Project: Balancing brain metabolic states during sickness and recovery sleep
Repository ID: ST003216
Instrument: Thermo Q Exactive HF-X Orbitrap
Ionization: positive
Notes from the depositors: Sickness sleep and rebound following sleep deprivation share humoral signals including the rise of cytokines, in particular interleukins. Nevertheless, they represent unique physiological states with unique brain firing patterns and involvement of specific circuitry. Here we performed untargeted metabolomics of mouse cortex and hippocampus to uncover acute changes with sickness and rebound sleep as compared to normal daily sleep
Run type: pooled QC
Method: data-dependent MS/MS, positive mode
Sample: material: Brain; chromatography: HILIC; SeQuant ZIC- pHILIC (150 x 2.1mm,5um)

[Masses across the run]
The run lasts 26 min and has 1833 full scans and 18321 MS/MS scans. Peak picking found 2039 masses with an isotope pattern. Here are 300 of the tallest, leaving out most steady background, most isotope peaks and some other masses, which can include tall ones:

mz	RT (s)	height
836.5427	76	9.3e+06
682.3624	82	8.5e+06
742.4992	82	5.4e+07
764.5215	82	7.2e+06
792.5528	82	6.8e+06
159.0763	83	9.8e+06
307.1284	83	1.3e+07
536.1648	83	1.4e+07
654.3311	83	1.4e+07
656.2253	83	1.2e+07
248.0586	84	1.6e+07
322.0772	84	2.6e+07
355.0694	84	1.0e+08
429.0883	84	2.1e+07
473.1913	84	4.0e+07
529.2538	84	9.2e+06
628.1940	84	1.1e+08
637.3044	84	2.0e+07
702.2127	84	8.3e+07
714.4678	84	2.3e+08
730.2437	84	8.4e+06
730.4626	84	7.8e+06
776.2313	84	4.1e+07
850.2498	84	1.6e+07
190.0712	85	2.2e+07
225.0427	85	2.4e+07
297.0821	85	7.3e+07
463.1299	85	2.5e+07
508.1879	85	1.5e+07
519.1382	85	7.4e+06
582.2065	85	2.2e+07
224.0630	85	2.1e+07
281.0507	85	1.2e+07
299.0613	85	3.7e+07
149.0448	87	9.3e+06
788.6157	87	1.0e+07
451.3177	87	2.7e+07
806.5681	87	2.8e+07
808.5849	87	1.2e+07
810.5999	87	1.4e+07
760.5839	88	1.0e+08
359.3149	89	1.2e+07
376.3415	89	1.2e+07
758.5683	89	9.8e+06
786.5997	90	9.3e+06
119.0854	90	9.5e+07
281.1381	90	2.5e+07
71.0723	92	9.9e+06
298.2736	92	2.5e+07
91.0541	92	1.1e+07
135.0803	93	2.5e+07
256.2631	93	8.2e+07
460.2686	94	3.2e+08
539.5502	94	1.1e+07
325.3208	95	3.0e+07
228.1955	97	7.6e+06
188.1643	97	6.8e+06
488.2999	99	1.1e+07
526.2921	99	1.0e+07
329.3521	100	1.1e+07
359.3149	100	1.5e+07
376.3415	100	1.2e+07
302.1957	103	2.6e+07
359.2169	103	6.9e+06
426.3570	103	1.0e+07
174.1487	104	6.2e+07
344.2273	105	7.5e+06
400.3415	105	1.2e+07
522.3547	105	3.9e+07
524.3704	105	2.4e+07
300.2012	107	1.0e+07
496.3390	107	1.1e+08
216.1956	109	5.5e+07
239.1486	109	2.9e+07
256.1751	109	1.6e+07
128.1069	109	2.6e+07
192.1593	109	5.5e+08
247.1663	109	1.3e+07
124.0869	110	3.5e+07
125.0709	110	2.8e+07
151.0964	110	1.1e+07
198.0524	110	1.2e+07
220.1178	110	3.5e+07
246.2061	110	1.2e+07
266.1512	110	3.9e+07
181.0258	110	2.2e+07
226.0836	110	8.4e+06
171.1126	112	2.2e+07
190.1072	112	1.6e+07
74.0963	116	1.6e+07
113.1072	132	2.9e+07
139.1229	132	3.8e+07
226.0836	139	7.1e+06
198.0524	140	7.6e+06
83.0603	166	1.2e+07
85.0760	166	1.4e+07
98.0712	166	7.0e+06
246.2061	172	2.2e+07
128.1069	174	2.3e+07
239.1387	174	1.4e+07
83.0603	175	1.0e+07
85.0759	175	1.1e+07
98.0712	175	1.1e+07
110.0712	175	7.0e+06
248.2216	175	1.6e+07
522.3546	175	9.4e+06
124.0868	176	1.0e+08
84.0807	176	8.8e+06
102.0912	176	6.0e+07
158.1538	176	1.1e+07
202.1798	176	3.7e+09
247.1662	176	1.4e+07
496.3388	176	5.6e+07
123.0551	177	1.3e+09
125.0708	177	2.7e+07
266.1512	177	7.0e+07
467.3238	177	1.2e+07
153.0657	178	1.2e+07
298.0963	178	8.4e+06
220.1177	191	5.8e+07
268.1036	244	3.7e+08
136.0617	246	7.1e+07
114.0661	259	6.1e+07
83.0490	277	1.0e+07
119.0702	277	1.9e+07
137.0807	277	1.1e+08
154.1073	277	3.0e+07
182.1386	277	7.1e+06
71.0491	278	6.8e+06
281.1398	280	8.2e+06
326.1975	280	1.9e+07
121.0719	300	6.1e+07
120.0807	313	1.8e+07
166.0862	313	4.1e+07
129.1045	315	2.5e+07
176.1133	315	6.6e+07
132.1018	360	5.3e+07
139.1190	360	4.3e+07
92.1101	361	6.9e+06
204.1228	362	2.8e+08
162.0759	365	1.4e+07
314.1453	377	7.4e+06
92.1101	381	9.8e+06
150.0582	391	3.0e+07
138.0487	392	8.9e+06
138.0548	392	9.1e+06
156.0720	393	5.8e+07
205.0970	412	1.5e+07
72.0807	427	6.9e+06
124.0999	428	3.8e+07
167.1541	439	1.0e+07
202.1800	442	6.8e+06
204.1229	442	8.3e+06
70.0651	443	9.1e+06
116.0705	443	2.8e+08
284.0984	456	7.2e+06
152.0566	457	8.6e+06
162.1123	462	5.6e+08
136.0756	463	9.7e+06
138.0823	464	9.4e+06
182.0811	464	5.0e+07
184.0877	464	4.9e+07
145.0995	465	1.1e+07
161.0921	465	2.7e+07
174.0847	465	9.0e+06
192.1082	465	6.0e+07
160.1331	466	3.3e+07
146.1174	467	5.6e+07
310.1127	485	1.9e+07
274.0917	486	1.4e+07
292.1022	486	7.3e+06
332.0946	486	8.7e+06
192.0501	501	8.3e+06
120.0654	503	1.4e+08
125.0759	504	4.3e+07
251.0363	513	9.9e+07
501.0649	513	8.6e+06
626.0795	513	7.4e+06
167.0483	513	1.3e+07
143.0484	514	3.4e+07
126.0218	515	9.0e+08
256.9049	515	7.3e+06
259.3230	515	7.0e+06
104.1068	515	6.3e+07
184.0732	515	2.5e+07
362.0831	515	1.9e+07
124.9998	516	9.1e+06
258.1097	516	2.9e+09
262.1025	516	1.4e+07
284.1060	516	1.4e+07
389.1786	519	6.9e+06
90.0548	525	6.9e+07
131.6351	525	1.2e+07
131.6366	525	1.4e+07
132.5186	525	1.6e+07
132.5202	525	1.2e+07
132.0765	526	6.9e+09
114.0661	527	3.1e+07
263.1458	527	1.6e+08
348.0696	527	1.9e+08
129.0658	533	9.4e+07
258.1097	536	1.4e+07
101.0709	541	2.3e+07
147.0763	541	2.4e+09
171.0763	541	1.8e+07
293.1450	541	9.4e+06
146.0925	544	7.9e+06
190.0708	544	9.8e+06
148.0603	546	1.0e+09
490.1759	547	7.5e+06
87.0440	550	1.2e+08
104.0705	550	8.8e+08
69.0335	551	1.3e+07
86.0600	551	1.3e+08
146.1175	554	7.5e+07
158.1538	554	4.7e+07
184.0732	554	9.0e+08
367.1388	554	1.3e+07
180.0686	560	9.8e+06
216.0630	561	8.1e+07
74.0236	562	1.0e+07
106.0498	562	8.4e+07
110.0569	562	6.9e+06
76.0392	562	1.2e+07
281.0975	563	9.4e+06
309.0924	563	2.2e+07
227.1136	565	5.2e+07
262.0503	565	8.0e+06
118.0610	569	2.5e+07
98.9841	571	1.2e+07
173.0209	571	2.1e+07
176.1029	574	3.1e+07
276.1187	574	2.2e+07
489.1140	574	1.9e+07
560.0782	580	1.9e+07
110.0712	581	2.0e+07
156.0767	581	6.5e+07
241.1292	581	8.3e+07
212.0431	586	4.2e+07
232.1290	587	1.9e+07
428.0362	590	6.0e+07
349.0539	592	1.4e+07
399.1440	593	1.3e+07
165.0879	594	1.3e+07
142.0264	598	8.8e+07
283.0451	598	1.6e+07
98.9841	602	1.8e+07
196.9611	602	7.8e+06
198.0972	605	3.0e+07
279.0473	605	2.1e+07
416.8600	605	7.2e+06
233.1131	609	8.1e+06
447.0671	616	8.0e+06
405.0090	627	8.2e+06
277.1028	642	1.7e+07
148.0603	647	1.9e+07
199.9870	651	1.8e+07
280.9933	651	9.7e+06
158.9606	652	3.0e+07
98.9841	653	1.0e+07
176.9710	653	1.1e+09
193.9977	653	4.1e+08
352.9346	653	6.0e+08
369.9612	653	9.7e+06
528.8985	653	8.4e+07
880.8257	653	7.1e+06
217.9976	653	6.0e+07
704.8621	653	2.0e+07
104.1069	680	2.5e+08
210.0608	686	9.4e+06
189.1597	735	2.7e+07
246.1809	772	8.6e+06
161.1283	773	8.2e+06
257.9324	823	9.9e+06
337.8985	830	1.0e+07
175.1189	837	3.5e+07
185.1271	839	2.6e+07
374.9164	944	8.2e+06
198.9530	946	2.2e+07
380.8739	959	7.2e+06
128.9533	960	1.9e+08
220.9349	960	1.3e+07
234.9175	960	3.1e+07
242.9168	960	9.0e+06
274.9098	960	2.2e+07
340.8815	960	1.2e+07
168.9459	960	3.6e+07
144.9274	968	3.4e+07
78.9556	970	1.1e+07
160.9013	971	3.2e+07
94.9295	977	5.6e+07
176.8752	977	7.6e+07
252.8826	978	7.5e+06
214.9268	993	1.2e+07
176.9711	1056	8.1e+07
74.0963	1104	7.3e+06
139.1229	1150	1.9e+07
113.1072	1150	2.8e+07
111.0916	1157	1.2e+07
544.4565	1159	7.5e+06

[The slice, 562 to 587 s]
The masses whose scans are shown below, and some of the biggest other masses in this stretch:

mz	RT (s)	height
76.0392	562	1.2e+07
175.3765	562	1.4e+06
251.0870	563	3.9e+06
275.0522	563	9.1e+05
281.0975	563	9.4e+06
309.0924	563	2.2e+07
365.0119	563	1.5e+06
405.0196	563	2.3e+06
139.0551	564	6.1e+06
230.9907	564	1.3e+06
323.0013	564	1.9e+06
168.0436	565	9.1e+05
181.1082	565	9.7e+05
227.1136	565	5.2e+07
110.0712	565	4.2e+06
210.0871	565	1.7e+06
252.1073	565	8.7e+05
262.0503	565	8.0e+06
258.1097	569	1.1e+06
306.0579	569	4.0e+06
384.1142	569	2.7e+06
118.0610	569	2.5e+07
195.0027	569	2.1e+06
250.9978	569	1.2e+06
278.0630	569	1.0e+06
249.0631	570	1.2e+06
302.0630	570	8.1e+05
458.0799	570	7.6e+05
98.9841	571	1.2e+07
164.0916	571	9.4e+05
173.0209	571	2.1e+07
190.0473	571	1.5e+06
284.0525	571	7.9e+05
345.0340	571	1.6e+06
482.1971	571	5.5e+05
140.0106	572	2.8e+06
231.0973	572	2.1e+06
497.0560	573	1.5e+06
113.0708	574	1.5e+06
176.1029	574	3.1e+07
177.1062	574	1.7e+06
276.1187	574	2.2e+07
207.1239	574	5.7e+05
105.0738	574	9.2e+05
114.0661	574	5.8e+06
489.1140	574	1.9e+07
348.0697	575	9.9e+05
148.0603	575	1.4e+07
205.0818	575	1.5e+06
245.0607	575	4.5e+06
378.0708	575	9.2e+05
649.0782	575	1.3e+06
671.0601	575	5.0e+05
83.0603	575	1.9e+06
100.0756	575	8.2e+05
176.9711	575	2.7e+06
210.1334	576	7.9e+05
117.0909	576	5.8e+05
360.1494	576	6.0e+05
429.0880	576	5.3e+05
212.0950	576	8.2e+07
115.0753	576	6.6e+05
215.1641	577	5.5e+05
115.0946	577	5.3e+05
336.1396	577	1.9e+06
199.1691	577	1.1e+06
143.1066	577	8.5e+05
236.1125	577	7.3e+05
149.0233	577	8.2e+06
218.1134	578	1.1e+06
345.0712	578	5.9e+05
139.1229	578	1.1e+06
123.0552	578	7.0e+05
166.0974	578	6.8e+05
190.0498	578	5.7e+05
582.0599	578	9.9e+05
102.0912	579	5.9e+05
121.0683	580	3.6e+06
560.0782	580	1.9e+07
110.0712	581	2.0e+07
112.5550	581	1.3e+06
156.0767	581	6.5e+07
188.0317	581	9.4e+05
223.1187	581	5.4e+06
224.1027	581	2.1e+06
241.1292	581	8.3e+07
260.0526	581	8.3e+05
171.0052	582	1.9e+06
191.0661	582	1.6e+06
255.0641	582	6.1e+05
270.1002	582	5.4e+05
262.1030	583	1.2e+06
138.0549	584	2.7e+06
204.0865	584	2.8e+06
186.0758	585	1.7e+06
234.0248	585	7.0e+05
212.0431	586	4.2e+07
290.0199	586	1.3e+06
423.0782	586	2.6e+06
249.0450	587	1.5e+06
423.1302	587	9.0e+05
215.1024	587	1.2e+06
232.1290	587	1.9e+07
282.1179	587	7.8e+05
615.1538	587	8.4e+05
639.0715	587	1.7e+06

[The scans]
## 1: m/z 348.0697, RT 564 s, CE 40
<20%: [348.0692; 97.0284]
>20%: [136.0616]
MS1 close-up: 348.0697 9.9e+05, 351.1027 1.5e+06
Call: Assigned product ions: 136.0616 C5H6N5+, 97.0284 C5H5O2+. Likely adenosine 5'-monophosphate, Nc1ncnc2c1ncn2C1OC(COP(=O)(O)O)C(O)C1O (C10H14N5O7P, [M+H]+). Confidence 0.77.
Possible structures for C10H14N5O7P [M+H]+ (probability):
- 77% adenosine 5'-monophosphate, Nc1ncnc2c1ncn2C1OC(COP(=O)(O)O)C(O)C1O
- 4% 2'-Adenylic acid, Nc1ncnc2c1ncn2C1OC(CO)C(O)C1OP(=O)(O)O
- 3% 3'-AMP, Nc1ncnc2c1ncn2C1OC(CO)C(OP(=O)(O)O)C1O
- 16% something else

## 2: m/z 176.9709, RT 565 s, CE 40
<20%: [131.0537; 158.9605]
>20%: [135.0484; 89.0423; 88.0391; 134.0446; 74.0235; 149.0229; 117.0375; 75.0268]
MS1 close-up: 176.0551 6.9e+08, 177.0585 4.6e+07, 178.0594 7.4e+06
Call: Best ion formula, uncertain: CH7O6P2+. Some main peaks are unassigned, so the spectrum may be mixed. The spectrum may be mixed.

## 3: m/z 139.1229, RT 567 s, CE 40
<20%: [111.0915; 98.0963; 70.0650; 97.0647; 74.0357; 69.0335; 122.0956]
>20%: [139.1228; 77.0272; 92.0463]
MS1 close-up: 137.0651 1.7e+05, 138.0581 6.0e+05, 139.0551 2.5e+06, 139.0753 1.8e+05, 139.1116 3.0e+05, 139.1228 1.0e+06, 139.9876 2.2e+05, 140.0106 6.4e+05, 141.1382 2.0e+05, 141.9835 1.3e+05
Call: The ion is C8H15N2+. A better scan would help confirm this. The spectrum may be mixed.

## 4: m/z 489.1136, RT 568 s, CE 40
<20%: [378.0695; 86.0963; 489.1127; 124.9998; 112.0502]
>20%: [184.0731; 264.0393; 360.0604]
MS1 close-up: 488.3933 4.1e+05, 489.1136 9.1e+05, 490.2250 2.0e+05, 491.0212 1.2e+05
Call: Best ion formula, uncertain: C14H27N4O11P2+. This spectrum alone may not be enough to confirm it. Confidence 0.65.

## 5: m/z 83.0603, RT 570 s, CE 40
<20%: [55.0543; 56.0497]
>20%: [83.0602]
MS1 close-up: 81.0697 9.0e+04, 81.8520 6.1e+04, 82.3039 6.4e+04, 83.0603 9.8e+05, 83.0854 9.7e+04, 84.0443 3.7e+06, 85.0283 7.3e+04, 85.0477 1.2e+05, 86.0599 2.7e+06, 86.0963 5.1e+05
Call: Precursor loses HCN to 56.0497. Ion C4H7N2+, likely [M+H]+ of C4H6N2; structure open.

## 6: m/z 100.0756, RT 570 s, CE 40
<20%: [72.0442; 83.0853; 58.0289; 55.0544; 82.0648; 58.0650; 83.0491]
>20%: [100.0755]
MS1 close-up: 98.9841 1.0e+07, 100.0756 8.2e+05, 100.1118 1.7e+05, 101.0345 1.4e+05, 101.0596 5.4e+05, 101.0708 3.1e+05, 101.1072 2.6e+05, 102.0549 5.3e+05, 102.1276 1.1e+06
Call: Precursor loses H2O to 82.0648, C2H4 to 72.0442, C3H6 to 58.0289, CH3NO to 55.0544. Assigned product ions: 72.0442 C3H6NO+, 58.0289 C2H4NO+. Ion C5H10NO+, likely [M+H]+ of C5H9NO; structure open. Confidence 0.86.

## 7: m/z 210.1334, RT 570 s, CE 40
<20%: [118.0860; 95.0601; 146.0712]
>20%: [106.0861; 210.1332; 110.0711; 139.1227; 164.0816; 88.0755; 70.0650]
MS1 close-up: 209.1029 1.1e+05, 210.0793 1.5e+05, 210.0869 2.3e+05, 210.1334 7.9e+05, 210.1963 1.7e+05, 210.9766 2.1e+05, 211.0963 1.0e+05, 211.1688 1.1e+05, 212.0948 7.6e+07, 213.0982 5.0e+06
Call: [M+H]+ of C8H19NO5; best candidate, uncertain: bis-tris, OCCN(CCO)C(CO)(CO)CO. This spectrum alone may not be enough to confirm it. Confidence 0.61.
Possible structures for C8H19NO5 [M+H]+ (probability):
- 61% bis-tris, OCCN(CCO)C(CO)(CO)CO
- 39% something else

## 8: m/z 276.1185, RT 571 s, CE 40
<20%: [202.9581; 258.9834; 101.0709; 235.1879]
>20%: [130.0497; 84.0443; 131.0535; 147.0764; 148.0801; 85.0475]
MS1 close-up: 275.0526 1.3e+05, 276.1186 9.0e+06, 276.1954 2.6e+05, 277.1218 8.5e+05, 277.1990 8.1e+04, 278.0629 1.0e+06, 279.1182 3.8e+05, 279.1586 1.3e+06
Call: The ion is C10H18N3O6+. Confidence 1.00.

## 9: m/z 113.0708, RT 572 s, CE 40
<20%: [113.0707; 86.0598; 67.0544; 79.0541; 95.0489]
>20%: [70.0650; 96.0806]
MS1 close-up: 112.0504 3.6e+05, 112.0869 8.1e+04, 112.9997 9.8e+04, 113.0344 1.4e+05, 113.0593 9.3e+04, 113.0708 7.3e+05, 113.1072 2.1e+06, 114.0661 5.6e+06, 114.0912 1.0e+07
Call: Precursor loses HNCO to 70.0650. Ion C5H9N2O+, likely [M+H]+ of C5H8N2O; structure open. Confidence 0.74. The spectrum may be mixed.

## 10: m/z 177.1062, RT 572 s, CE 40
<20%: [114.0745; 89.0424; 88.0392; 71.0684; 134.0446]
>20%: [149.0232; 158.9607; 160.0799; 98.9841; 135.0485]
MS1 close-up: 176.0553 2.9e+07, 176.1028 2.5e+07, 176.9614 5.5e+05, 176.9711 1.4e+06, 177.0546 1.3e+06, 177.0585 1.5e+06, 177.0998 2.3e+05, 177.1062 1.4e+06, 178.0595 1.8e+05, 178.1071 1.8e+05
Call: Precursor loses NH3 to 160.0799. The ion is C6H14N3O3+. What was isolated is the M+1 isotope of that ion. The spectrum may be mixed.

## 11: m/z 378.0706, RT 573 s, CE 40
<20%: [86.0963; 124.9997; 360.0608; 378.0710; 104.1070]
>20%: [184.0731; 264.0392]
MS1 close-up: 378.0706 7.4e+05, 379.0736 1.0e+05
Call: Ranked ion formulas (unconfirmed): C15H18NNaO7P+, score 0.65. If right, neutral C15H18NO7P, [M+Na]+. Under C15H18NNaO7P+: assigned ions: 360.0608 C15H16NNaO6P+, 264.0392 C10H12NNaO4P+, 104.1070 C5H14NO+, 86.0963 C5H12N+.

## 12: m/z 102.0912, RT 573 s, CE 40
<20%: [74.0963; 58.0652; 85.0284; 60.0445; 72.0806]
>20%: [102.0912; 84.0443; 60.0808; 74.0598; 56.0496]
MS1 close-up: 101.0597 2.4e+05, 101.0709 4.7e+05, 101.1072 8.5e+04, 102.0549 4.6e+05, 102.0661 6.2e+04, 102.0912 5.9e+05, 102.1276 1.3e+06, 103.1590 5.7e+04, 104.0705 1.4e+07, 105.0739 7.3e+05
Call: Precursor loses C2H4 to 74.0598, C2H2O to 60.0808, C2H6O to 56.0496. The ion is C5H12NO+. Confidence 1.00. Class: Carboxylic acids and derivatives. The spectrum may be mixed.

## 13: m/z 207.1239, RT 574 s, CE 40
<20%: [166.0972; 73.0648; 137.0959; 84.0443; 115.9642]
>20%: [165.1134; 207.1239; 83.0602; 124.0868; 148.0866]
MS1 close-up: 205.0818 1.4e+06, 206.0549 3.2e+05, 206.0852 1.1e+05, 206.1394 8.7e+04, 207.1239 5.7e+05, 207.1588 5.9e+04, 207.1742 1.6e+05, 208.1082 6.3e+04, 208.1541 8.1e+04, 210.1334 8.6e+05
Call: Peaks explained: 165.1134 C8H13N4+, 83.0602 C4H7N2+. The ion is C10H15N4O+. Confidence 0.95.

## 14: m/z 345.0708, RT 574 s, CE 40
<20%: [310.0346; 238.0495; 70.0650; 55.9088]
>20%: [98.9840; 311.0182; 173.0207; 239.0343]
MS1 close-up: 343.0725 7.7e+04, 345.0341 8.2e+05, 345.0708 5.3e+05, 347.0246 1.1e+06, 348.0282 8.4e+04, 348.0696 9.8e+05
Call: Low-mass fragments fit 70.0650 C4H8N+. The spectrum may be mixed.

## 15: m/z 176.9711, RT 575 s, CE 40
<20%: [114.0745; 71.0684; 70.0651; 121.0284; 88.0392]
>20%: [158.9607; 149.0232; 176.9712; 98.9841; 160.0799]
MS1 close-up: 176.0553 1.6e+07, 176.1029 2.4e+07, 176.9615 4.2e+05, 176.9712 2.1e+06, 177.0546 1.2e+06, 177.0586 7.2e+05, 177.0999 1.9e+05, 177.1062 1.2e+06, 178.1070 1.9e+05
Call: Precursor loses H2O to 158.9607. Best ion formula, uncertain: CH7O6P2+. This spectrum alone may not be enough to confirm it. The spectrum may be mixed.

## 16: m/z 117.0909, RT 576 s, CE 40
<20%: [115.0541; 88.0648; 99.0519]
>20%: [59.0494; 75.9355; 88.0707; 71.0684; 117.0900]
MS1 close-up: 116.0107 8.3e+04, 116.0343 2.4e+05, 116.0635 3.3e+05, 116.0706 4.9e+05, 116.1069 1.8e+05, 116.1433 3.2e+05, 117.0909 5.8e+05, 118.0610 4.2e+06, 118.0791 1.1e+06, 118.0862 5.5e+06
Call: The ion at 59.0494 would be the monomer if this is a proton-bound dimer. Low-mass fragments fit 59.0494 C3H7O+.

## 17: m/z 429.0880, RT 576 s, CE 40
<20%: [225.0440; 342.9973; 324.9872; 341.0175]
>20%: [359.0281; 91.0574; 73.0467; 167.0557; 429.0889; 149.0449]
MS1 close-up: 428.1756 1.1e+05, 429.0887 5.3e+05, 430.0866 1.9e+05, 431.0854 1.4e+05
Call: Likely siloxane background ion. Confidence 0.95.

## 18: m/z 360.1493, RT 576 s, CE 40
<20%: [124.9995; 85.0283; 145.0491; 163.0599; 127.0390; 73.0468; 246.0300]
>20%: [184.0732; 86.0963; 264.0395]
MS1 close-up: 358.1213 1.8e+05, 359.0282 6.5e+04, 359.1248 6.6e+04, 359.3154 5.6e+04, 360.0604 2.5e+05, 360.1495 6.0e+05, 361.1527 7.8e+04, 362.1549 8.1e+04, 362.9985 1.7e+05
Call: Low-mass fragments fit 163.0599 C6H11O5+, 127.0390 C6H7O3+, 86.0963 C5H12N+, 85.0283 C4H5O2+.

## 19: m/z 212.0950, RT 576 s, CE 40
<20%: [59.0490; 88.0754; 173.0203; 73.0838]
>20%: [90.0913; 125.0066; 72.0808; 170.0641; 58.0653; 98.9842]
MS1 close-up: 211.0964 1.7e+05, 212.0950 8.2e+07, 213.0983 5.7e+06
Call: Fragments: 90.0913 C4H12NO+, 88.0754 C4H10NO+, 72.0808 C4H10N+, 59.0490 C3H7O+, 58.0653 C3H8N+. Ion C7H18NO4S+, likely [M+H]+ of C7H17NO4S; structure open. Confidence 0.74. Class: Organic sulfonic acids and derivatives.
Possible structures for C7H17NO4S [M+H]+ (probability):
- 34% C[N+](C)(CCO)CCCS(=O)(=O)[O-]
- 4% CCN(CCO)CCCS(=O)(=O)O (in silico)
- 62% something else

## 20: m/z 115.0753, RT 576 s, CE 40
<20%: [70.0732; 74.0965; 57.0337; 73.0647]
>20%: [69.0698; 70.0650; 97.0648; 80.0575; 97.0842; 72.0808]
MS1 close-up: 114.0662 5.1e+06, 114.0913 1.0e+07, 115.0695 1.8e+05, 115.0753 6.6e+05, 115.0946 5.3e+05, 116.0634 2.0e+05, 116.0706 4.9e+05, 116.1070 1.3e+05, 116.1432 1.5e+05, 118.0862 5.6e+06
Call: Precursor loses H2O to 97.0648, CH2O2 to 69.0698. Low-mass fragments fit 97.0648 C6H9O+, 73.0647 C4H9O+, 70.0650 C4H8N+, 69.0698 C5H9+, 57.0337 C3H5O+. Commonly read as 70.0650 (proline immonium), though other structures fit. The spectrum may be mixed.

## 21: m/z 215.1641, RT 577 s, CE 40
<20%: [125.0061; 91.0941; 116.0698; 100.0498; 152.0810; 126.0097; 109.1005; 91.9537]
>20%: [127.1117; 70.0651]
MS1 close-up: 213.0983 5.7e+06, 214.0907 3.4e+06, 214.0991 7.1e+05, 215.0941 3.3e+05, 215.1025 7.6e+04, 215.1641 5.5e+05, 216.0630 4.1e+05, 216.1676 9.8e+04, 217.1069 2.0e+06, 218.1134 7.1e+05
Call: Low-mass fragments fit 127.1117 C8H15O+, 109.1005 C8H13+.

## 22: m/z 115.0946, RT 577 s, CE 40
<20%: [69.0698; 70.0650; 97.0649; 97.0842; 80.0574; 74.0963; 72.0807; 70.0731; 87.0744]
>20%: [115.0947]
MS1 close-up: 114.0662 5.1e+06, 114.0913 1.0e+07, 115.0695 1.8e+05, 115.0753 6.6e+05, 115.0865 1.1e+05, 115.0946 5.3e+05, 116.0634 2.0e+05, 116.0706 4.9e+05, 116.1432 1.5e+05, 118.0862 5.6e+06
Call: Precursor loses H2O to 97.0842, H2O + NH3 to 80.0574. The spectrum may be mixed.

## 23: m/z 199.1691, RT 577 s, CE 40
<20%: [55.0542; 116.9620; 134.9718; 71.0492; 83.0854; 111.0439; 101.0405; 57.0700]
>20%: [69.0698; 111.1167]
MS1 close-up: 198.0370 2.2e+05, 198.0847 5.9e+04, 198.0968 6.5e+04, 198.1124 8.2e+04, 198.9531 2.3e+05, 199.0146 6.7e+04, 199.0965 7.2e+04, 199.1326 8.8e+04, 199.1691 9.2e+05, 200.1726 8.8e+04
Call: The ion is C12H23O2+. Confidence 1.00.

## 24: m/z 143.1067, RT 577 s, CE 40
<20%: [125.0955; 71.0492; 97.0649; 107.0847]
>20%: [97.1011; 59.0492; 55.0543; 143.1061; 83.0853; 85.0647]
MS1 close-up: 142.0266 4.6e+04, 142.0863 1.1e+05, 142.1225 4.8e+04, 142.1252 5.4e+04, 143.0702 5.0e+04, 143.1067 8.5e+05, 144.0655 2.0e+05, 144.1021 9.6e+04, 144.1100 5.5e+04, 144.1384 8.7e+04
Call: Peaks explained: 97.1011 C7H13+, 83.0853 C6H11+, 59.0492 C3H7O+, 55.0543 C4H7+. Ion C8H15O2+, likely [M+H]+ of C8H14O2; structure open. Confidence 0.72.

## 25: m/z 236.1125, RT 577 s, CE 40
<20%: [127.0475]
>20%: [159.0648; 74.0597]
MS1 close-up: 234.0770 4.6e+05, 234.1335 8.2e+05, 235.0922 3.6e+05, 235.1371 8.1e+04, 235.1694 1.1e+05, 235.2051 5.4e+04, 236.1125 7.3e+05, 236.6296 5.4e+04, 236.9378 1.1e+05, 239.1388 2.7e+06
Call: The ion is C9H18NO6+. Confidence 0.92.

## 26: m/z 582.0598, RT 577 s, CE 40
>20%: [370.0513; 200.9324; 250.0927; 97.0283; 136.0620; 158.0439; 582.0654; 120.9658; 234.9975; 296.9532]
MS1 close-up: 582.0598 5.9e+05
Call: Fragment formulas: 136.0620 C5H6N5+, 97.0283 C5H5O2+. Adenosine 5'-diphosphoribose, Nc1ncnc2c1ncn2C1OC(COP(=O)(O)OP(=O)(O)OCC2OC(O)C(O)C2O)C(O)C1O or a close isomer (C15H23N5O14P2, [M+Na]+). Confidence 0.96. Class: Purine nucleotides.
Possible structures for C15H23N5O14P2 [M+Na]+ (probability):
- 42% Adenosine 5'-diphosphoribose, Nc1ncnc2c1ncn2C1OC(COP(=O)(O)OP(=O)(O)OCC2OC(O)C(O)C2O)C(O)C1O
- 58% something else

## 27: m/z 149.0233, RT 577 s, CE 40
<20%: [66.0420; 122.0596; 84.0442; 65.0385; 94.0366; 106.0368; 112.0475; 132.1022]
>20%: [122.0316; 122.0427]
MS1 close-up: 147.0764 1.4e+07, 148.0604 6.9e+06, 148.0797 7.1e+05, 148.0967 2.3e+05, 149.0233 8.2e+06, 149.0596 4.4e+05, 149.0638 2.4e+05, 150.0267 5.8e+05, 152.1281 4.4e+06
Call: Best ion formula, uncertain: C8H5O3+. Some main peaks are unassigned, so the spectrum may be mixed.

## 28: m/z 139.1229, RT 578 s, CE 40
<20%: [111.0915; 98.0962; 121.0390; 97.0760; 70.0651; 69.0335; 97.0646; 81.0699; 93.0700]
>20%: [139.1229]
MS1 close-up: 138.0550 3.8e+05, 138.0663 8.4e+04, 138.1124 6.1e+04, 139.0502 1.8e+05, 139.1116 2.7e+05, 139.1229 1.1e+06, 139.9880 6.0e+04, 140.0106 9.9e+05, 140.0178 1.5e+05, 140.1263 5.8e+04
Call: The ion is C8H15N2+. Confidence 1.00.

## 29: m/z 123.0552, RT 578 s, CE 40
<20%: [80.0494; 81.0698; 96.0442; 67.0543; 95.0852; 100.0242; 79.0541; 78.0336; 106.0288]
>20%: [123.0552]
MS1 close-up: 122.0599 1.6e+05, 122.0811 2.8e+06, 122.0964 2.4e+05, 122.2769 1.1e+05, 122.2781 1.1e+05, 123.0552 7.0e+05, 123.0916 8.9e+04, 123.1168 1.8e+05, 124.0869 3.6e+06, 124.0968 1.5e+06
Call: Precursor loses HCN to 96.0442, HNCO to 80.0494. [M+H]+ of C6H6N2O; best candidate, uncertain: Nicotinamide, NC(=O)c1cccnc1. Confidence 0.62. Class: Pyridines and derivatives.
Possible structures for C6H6N2O [M+H]+ (probability):
- 62% Nicotinamide, NC(=O)c1cccnc1
- 38% something else

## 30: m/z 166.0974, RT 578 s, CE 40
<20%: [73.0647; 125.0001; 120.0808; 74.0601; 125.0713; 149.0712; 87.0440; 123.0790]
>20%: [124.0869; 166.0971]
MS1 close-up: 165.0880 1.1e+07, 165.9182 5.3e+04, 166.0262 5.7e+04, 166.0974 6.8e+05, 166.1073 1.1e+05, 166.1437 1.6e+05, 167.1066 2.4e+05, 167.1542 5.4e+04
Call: Assigned product ions: 124.0869 C6H10N3+, 73.0647 C4H9O+. Best ion formula, uncertain: C8H12N3O+. Confidence 0.82.

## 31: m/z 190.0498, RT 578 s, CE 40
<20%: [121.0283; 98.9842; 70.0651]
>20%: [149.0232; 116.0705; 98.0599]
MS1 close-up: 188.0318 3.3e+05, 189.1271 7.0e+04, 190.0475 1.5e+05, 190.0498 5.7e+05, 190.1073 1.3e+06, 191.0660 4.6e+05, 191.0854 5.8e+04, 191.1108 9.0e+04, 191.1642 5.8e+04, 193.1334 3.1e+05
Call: Best ion formula, uncertain: C10H8NO3+. Confidence 0.86. The spectrum may be mixed.

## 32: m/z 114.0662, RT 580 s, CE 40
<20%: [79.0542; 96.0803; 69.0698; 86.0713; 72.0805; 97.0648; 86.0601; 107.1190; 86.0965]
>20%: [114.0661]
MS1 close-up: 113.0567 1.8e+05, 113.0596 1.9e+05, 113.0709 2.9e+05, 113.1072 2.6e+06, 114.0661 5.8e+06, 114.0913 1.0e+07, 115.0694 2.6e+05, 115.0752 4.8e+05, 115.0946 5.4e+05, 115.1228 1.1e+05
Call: Precursor loses CO to 86.0713. The ion is C4H8N3O+. This ion alone may not settle the call. The spectrum may be mixed.

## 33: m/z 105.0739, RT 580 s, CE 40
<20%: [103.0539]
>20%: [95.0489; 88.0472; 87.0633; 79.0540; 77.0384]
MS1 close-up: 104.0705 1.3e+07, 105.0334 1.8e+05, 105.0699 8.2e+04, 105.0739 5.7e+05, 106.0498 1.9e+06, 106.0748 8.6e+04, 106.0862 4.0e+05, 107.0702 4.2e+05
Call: Precursor loses NH3 to 88.0472, H2O to 87.0633.

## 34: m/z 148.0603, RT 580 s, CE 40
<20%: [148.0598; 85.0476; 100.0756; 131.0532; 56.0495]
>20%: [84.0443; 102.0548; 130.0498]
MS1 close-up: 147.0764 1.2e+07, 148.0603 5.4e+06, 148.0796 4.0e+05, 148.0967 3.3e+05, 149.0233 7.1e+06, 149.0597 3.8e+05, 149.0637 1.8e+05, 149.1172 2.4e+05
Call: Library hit: glutamic acid; C5H9NO4; [M+H]+; NC(CCC(=O)O)C(=O)O.

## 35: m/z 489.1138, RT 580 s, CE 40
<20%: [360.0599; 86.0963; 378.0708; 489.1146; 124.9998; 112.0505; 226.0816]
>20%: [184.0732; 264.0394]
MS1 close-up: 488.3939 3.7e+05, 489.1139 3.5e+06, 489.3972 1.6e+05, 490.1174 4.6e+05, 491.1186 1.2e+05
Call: Neutral formula C14H26N4O11P2 ([M+H]+); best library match Citicoline, SMILES C[N+](C)(C)CCOP(=O)([O-])OP(=O)(O)OCC1OC(n2ccc(N)nc2=O)C(O)C1O.

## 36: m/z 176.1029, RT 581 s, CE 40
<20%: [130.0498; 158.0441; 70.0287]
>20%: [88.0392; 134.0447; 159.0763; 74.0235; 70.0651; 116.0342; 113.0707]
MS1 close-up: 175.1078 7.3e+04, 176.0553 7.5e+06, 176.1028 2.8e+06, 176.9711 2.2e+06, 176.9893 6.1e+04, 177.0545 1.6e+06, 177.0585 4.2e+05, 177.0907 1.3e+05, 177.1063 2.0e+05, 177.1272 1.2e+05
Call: Precursor loses NH3 to 159.0763. [M+H]+ of C6H13N3O3; probably Citrulline, NC(=O)NCCCC(N)C(=O)O or a near isomer. Confidence 0.76. The spectrum may be mixed.
Possible structures for C6H13N3O3 [M+H]+ (probability):
- 49% Citrulline, NC(=O)NCCCC(N)C(=O)O
- 51% something else

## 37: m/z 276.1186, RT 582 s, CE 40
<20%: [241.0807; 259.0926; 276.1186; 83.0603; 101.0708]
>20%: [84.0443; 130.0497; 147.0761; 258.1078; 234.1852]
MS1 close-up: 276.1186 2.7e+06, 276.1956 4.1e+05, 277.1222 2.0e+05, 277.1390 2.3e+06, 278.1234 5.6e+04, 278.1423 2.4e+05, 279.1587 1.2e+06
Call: The ion is C10H18N3O6+. Confidence 1.00.

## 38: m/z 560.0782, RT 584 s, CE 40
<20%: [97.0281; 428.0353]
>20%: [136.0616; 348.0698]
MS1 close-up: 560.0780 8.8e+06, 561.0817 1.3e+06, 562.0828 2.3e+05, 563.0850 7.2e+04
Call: Comes out with scan 26, and the two masses fit one molecule, C15H23N5O14P2, as [M+Na]+ there and [M+H]+ here. Adenosine 5'-diphosphoribose, Nc1ncnc2c1ncn2C1OC(COP(=O)(O)OP(=O)(O)OCC(O)C(O)C(O)C=O)C(O)C1O or a close isomer (C15H23N5O14P2, [M+H]+). Confidence 1.00.
Possible structures for C15H23N5O14P2 [M+H]+ (probability):
- 13% Adenosine 5'-diphosphoribose, Nc1ncnc2c1ncn2C1OC(COP(=O)(O)OP(=O)(O)OCC2OC(O)C(O)C2O)C(O)C1O
- 87% something else

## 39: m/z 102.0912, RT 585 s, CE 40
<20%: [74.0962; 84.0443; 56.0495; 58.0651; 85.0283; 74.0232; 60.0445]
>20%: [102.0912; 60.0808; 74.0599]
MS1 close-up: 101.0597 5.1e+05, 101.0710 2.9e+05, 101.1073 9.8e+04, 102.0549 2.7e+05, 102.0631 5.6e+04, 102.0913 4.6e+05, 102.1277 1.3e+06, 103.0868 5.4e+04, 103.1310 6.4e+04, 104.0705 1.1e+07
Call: The ion is C5H12NO+. Confidence 1.00.

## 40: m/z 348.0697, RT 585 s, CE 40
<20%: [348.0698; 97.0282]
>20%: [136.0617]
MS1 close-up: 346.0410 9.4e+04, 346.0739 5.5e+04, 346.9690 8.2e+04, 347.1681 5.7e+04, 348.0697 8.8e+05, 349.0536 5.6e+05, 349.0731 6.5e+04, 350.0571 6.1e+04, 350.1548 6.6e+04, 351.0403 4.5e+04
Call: Fragments: 136.0617 C5H6N5+, 97.0282 C5H5O2+. [M+H]+ of C10H14N5O7P; a weak lead is adenosine 5'-monophosphate, Nc1ncnc2c1ncn2C1OC(COP(=O)(O)O)C(O)C1O or something close to it. Confidence 0.52.
Possible structures for C10H14N5O7P [M+H]+ (probability):
- 48% adenosine 5'-monophosphate, Nc1ncnc2c1ncn2C1OC(COP(=O)(O)O)C(O)C1O
- 10% 2'-Adenylic acid, Nc1ncnc2c1ncn2C1OC(CO)C(O)C1OP(=O)(O)O
- 3% 3'-AMP, Nc1ncnc2c1ncn2C1OC(CO)C(OP(=O)(O)O)C1O
- 3% Alpha-adenosine monophosphate, Nc1ncnc2ncn(C3OC(COP(=O)(O)O)C(O)C3O)c12
- 36% something else

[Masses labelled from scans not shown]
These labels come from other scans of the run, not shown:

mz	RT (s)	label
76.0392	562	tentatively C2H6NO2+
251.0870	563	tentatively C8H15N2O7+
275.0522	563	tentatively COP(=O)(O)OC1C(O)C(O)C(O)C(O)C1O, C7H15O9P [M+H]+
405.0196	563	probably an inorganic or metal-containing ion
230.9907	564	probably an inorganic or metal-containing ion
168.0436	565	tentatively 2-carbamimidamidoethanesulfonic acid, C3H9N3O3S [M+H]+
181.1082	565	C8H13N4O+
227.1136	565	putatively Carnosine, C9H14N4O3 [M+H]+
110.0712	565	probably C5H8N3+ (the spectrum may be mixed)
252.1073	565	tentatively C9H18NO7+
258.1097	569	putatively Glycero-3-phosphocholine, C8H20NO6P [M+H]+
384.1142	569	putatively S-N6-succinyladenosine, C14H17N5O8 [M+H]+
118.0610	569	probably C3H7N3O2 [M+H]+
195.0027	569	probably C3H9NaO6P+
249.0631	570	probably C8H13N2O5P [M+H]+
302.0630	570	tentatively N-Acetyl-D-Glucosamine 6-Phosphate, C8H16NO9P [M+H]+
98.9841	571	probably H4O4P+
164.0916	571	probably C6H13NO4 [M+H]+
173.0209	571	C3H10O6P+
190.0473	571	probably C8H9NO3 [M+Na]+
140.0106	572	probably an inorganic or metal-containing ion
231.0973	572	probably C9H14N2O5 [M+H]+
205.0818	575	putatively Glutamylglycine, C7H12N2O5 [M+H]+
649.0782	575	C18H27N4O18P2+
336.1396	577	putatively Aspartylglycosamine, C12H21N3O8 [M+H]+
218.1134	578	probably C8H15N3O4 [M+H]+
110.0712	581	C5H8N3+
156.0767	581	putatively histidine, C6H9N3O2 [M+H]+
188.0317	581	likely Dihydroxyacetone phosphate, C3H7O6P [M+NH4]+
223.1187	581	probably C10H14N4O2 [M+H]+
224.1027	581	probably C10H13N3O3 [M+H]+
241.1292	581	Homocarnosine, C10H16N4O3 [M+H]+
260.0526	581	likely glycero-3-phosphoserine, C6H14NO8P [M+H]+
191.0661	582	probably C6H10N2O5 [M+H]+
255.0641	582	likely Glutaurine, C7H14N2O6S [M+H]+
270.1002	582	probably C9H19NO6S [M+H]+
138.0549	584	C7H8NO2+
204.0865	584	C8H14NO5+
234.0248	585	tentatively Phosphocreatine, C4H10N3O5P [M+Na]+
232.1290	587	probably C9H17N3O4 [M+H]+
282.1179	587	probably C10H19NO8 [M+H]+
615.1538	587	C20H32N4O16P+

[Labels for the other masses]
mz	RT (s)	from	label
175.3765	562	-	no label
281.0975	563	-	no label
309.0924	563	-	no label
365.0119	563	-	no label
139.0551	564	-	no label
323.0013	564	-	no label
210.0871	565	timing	probably [M+H-NH3]+ of the molecule that gives 227.1136 (putatively Carnosine)
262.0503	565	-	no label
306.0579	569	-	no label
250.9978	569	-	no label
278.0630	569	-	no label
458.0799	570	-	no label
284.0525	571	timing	probably [M+H-H2O]+ of the molecule that gives 302.0630 (tentatively N-Acetyl-D-Glucosamine 6-Phosphate)
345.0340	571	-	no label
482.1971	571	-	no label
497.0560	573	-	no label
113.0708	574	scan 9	probably C5H8N2O [M+H]+ (the spectrum may be mixed)
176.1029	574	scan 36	likely Citrulline or an isomer, C6H13N3O3 [M+H]+ (the spectrum may be mixed)
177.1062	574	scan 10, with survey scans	probably an isotope peak of 176.1029
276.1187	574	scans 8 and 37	C10H18N3O6+
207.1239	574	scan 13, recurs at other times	C10H15N4O+ (perhaps background, or a peak's tail)
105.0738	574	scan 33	no label
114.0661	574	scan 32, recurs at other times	probably C4H8N3O+ (the spectrum may be mixed) (perhaps background, or a peak's tail)
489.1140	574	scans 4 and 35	putatively Citicoline, C14H26N4O11P2 [M+H]+
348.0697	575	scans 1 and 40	likely adenosine 5'-monophosphate, C10H14N5O7P [M+H]+
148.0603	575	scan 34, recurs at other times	putatively glutamic acid, C5H9NO4 [M+H]+ (perhaps background, or a peak's tail)
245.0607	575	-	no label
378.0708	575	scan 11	no label
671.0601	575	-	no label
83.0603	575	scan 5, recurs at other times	probably C4H6N2 [M+H]+ (perhaps background, or a peak's tail)
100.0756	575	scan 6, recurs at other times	probably C5H9NO [M+H]+ (perhaps background, or a peak's tail)
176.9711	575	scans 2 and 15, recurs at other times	tentatively CH7O6P2+ (the spectrum may be mixed) (perhaps background, or a peak's tail)
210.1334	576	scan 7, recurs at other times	tentatively bis-tris, C8H19NO5 [M+H]+, usually a lab contaminant (perhaps background, or a peak's tail)
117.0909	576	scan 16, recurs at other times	no label (perhaps background, or a peak's tail)
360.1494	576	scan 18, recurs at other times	no label (perhaps background, or a peak's tail)
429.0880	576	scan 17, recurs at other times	probably a siloxane background ion (perhaps background, or a peak's tail)
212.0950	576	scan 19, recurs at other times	probably C7H17NO4S [M+H]+ (perhaps background, or a peak's tail)
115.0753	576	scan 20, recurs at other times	no label (perhaps background, or a peak's tail)
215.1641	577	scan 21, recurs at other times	no label (perhaps background, or a peak's tail)
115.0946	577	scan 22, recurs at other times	no label (perhaps background, or a peak's tail)
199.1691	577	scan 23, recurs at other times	C12H23O2+ (perhaps background, or a peak's tail)
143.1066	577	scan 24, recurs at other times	probably C8H14O2 [M+H]+ (perhaps background, or a peak's tail)
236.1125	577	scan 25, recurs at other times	C9H18NO6+ (perhaps background, or a peak's tail)
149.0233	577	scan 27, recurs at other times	tentatively C8H5O3+ (the spectrum may be mixed) (perhaps background, or a peak's tail)
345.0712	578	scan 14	no label
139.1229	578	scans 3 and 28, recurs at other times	probably C8H15N2+ (the spectrum may be mixed) (perhaps background, or a peak's tail)
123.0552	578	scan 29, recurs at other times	tentatively Nicotinamide, C6H6N2O [M+H]+ (perhaps background, or a peak's tail)
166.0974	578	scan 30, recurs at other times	tentatively C8H12N3O+ (perhaps background, or a peak's tail)
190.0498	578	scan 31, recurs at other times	tentatively C10H8NO3+ (the spectrum may be mixed) (perhaps background, or a peak's tail)
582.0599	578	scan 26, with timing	probably [M+Na]+ of the molecule that gives 560.0782 (Adenosine 5'-diphosphoribose or an isomer)
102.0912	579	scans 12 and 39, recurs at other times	C5H12NO+ (the spectrum may be mixed) (perhaps background, or a peak's tail)
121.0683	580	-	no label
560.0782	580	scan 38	Adenosine 5'-diphosphoribose or an isomer, C15H23N5O14P2 [M+H]+
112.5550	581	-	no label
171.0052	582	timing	probably [M+H]+ of the molecule that gives 188.0317 (likely Dihydroxyacetone phosphate)
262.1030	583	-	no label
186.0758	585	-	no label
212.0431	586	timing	probably [M+H]+ of the molecule that gives 234.0248 (tentatively Phosphocreatine)
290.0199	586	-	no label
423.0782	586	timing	probably [2M+H]+ of the molecule that gives 234.0248 (tentatively Phosphocreatine)
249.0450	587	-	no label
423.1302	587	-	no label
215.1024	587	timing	probably [M+H-NH3]+ of the molecule that gives 232.1290 (C9H17N3O4)
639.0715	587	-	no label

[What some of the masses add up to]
- At 565 s, 2 masses probably come from one molecule, putatively Carnosine (C9H14N4O3): 227.1136 [M+H]+ and 210.0871 [M+H-NH3]+.
- At 570 s, 2 masses probably come from one molecule, tentatively N-Acetyl-D-Glucosamine 6-Phosphate (C8H16NO9P): 302.0630 [M+H]+ and 284.0525 [M+H-H2O]+.
- At 580 s, 2 masses probably come from one molecule, Adenosine 5'-diphosphoribose or an isomer (C15H23N5O14P2): 560.0782 [M+H]+ and 582.0599 [M+Na]+.
- At 581 s, 2 masses probably come from one molecule, likely Dihydroxyacetone phosphate (C3H7O6P): 188.0317 [M+NH4]+ and 171.0052 [M+H]+.
- At 585 s, 3 masses probably come from one molecule, tentatively Phosphocreatine (C4H10N3O5P): 234.0248 [M+Na]+, 212.0431 [M+H]+ and 423.0782 [2M+H]+.
- At 587 s, 2 masses probably come from one molecule, C9H17N3O4: 232.1290 [M+H]+ and 215.1024 [M+H-NH3]+.